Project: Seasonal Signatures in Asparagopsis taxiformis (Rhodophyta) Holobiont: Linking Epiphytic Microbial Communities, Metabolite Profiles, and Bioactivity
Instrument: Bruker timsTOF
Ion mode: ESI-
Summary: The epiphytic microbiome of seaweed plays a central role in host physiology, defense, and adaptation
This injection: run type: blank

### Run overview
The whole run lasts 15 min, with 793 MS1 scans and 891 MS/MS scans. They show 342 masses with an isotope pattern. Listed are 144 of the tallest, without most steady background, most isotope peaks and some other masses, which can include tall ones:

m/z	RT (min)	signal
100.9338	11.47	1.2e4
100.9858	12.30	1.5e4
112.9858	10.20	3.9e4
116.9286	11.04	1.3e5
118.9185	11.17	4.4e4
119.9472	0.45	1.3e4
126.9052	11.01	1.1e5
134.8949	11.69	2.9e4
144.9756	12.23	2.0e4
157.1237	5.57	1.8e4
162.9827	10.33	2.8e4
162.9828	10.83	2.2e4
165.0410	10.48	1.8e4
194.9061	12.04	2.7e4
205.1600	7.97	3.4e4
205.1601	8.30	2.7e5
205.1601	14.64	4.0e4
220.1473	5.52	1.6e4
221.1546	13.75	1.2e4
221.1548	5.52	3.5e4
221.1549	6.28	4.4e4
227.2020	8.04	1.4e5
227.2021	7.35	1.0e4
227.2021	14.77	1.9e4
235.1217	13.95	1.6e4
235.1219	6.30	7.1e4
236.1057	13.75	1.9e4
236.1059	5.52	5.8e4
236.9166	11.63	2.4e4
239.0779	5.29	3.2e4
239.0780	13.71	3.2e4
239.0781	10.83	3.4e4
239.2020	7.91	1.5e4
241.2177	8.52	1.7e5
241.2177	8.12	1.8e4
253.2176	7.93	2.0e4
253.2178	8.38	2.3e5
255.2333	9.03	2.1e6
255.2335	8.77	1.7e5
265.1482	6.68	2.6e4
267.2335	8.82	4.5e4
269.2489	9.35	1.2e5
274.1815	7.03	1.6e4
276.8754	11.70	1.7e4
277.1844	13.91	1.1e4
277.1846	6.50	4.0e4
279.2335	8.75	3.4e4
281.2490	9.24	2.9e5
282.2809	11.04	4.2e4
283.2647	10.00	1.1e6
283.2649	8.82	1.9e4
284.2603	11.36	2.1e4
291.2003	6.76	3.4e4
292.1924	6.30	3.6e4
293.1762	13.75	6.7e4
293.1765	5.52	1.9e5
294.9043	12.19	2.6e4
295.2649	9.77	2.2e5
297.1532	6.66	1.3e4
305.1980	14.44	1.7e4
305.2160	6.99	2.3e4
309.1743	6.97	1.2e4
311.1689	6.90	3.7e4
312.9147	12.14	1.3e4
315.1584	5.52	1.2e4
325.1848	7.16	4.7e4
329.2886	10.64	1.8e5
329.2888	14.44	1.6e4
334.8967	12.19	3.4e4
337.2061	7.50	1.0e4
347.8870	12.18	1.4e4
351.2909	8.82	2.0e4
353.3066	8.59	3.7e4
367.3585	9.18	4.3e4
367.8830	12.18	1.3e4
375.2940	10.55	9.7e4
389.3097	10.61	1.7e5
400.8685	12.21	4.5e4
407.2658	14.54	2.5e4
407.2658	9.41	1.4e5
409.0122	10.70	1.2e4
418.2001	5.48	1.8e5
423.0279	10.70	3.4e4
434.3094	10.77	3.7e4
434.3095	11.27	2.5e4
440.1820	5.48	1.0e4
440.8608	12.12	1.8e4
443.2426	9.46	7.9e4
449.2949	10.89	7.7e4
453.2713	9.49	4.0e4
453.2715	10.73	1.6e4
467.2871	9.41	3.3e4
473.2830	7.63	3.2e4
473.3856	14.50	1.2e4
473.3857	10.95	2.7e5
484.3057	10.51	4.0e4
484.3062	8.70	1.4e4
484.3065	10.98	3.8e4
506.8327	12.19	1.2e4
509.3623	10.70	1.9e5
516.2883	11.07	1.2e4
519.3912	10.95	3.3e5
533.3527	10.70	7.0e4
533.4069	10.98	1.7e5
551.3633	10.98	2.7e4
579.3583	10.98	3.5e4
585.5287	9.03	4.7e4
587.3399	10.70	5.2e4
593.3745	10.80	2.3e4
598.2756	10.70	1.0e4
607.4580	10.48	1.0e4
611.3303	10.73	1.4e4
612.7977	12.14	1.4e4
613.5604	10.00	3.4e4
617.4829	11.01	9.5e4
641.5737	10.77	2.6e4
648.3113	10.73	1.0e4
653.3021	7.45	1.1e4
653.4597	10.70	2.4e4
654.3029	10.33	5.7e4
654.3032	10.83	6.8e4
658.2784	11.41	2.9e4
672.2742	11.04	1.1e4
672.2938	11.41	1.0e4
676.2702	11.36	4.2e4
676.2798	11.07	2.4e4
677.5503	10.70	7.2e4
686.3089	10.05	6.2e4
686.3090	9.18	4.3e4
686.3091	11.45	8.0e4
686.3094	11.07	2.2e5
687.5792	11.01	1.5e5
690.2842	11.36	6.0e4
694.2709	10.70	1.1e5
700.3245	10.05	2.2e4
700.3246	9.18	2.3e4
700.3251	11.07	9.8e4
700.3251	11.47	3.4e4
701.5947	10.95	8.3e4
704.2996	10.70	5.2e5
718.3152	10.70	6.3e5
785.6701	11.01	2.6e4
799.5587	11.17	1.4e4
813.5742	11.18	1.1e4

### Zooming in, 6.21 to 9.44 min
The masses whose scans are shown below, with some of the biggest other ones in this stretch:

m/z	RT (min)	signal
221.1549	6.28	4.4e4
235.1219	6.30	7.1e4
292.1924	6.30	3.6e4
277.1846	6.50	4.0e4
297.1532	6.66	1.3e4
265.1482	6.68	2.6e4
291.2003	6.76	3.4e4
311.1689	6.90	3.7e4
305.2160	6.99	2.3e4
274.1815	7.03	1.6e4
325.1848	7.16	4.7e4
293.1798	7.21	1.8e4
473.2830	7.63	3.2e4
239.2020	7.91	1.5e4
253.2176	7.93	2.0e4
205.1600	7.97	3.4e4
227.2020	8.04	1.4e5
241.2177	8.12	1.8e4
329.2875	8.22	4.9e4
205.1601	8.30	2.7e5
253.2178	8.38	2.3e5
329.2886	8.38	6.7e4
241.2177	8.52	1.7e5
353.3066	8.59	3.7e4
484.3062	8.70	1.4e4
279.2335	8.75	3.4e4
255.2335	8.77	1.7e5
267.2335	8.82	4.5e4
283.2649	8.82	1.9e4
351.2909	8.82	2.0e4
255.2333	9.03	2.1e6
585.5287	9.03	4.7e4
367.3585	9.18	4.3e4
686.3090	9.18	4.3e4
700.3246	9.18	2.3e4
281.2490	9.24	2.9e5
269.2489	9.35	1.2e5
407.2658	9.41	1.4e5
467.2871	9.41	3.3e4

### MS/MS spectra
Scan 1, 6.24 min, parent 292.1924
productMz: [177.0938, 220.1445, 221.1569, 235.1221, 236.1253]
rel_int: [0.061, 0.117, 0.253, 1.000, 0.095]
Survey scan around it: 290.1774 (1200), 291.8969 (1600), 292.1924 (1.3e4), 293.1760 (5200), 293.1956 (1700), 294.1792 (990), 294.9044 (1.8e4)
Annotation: Ranked ion formulas (unconfirmed): C17H26NO3-, score 0.73. Top candidate: [M-H]- of C17H27NO3. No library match.

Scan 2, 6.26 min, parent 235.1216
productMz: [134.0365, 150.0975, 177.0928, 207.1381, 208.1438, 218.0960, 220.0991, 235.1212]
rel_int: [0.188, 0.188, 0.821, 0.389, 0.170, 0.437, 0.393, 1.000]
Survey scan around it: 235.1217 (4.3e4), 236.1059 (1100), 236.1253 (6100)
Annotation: Neutral losses: NH3 to 218.0960. Ranked ion formulas (unconfirmed): C10H20ClN2O2-, score 0.12. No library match.

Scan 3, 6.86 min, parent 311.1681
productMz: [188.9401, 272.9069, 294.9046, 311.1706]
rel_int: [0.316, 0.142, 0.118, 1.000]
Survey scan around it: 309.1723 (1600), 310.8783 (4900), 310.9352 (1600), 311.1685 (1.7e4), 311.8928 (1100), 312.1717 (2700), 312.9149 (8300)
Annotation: The ion is C17H27O3S-. This scan alone may not settle the call.

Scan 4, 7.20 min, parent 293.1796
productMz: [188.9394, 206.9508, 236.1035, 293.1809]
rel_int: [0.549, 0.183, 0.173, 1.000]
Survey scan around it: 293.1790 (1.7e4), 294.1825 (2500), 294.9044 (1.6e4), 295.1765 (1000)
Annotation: Best ion formula, uncertain: C14H29O4S-.

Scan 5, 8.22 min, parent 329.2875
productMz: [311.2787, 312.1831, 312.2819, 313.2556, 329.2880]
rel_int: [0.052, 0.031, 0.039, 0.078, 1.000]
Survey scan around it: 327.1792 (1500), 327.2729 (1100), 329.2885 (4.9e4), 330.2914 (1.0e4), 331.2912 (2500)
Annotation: Best ion formula, uncertain: C20H39O3-. The selected precursor is its M+2 isotope peak.

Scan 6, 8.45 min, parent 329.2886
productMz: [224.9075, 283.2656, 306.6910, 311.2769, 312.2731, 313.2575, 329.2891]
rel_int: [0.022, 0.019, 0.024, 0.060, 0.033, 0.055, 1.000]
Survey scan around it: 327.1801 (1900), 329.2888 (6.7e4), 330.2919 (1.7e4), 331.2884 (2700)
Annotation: Best ion formula, uncertain: C20H41OS-. This scan alone may not settle the call. (p = 0.78).
Fragment ions: 311.2769: C20H39S- (H2O lost); 313.2575: C19H37OS- (CH4 lost); 329.2891: C20H41OS- precursor

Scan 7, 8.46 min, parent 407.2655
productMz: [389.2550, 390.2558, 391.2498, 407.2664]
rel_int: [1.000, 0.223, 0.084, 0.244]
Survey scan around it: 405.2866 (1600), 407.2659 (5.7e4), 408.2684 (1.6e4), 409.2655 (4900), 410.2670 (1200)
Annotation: Best ion formula, uncertain: C20H39O8-. This scan alone may not settle the call. (p = 0.80).
Fragment ions: 389.2550: C20H37O7- (H2O lost); 407.2664: C20H39O8- precursor

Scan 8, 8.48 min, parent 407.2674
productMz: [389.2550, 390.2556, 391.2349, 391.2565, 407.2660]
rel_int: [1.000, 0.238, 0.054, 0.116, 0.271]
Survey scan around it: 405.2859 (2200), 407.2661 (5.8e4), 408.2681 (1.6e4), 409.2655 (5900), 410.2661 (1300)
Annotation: Best ion formula, uncertain: C20H39O8-. This scan alone may not settle the call. (p = 0.79).
Fragment ions: 389.2550: C20H37O7- (H2O lost); 391.2349: C19H35O8- (CH4 lost); 407.2660: C20H39O8- precursor

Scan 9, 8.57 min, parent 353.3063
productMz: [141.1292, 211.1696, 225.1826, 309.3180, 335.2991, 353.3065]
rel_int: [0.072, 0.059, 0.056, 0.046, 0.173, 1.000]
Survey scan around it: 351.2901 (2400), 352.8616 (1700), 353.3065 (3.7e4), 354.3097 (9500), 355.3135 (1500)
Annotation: The ion is C22H41O3-. This scan alone may not settle the call.

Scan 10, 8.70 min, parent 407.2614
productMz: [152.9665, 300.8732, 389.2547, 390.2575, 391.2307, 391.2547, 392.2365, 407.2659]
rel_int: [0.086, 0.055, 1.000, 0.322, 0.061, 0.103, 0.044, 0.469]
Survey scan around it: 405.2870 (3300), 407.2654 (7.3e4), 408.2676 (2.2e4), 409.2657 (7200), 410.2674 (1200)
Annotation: Best ion formula, uncertain: C24H39O3S-. This scan alone may not settle the call.

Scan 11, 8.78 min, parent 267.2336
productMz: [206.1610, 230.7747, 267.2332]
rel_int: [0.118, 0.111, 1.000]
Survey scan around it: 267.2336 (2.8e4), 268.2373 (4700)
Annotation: The ion is C17H31O2-. This scan alone may not settle the call.

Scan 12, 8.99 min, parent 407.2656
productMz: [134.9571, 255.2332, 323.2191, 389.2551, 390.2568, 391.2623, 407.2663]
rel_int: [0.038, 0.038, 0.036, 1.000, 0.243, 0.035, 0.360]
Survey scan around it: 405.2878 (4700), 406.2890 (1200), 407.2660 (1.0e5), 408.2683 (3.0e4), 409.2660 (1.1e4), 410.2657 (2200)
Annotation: Best ion formula, uncertain: C20H39O8-. This scan alone may not settle the call. (p = 0.79).
Fragment ions: 389.2551: C20H37O7- (H2O lost); 407.2663: C20H39O8- precursor

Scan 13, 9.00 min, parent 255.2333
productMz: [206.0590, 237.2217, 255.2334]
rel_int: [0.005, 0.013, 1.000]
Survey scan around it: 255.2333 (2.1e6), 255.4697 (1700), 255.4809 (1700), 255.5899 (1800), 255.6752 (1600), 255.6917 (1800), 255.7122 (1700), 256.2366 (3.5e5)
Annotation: The ion is C16H31O2-. This scan alone may not settle the call. (p = 0.91).
Fragment ions: 237.2217: C16H29O- (H2O lost); 255.2334: C16H31O2- precursor

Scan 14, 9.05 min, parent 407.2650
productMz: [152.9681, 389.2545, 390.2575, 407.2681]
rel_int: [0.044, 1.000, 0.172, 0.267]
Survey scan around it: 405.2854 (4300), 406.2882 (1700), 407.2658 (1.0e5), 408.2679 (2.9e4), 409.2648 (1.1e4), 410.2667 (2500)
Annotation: The ion is C20H39O8-. This scan alone may not settle the call. (p = 0.91).
Fragment ions: 389.2545: C20H37O7- (H2O lost); 407.2681: C20H39O8- precursor

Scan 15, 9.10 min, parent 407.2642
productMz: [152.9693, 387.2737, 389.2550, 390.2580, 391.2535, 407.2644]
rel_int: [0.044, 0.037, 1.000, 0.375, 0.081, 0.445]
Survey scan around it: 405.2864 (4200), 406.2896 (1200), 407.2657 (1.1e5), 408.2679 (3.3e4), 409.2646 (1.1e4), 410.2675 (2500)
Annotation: The ion is C20H39O8-. This scan alone may not settle the call. (p = 0.91).
Fragment ions: 389.2550: C20H37O7- (H2O lost); 407.2644: C20H39O8- precursor

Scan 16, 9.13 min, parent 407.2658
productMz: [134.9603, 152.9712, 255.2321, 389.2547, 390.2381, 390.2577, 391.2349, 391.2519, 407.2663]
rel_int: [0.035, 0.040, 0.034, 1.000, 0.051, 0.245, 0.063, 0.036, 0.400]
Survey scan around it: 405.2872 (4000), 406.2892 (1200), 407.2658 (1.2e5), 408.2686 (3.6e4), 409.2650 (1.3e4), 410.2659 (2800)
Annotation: The ion is C20H39O8-. This scan alone may not settle the call. (p = 0.91).
Fragment ions: 389.2547: C20H37O7- (H2O lost); 391.2349: C19H35O8- (CH4 lost); 407.2663: C20H39O8- precursor

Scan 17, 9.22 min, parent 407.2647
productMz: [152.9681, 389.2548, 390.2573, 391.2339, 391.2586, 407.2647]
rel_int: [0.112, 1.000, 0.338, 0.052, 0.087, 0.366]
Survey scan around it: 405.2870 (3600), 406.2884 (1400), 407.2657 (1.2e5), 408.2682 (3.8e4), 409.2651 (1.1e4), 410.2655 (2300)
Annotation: The ion is C20H39O8-. This scan alone may not settle the call. (p = 0.91).
Fragment ions: 389.2548: C20H37O7- (H2O lost); 391.2339: C19H35O8- (CH4 lost); 407.2647: C20H39O8- precursor

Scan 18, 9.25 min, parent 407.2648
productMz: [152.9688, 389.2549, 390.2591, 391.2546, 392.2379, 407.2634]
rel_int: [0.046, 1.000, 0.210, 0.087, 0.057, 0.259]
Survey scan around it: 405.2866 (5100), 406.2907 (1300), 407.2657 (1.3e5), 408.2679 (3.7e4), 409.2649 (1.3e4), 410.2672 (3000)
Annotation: Best ion formula, uncertain: C24H39O3S-. This scan alone may not settle the call.

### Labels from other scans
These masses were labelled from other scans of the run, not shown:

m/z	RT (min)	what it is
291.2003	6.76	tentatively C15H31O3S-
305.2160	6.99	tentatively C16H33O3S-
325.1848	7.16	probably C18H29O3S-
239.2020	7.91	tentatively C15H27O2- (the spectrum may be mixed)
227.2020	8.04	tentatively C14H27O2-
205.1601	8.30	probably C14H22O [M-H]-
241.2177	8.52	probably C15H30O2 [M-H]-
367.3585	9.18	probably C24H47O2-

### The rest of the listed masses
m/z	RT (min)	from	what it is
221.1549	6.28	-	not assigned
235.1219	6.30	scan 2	not assigned
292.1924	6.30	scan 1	not assigned
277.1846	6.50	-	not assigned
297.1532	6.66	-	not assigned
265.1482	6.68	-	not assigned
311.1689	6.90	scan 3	probably C17H27O3S-
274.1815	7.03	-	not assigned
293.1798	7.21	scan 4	tentatively C14H29O4S-
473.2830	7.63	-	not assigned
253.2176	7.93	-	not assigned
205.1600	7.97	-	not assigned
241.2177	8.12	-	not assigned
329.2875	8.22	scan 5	perhaps an isotope peak of C20H39O3-
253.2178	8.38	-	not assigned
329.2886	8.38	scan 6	tentatively C20H41OS-
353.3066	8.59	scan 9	probably C22H41O3-
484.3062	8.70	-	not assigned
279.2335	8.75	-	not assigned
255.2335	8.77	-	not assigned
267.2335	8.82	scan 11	probably C17H31O2-
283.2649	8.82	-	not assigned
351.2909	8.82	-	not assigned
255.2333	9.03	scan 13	probably C16H31O2-
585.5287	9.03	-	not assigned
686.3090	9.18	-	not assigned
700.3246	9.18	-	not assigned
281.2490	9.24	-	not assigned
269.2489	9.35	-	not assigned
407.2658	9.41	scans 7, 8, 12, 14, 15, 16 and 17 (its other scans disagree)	tentatively C20H39O8-
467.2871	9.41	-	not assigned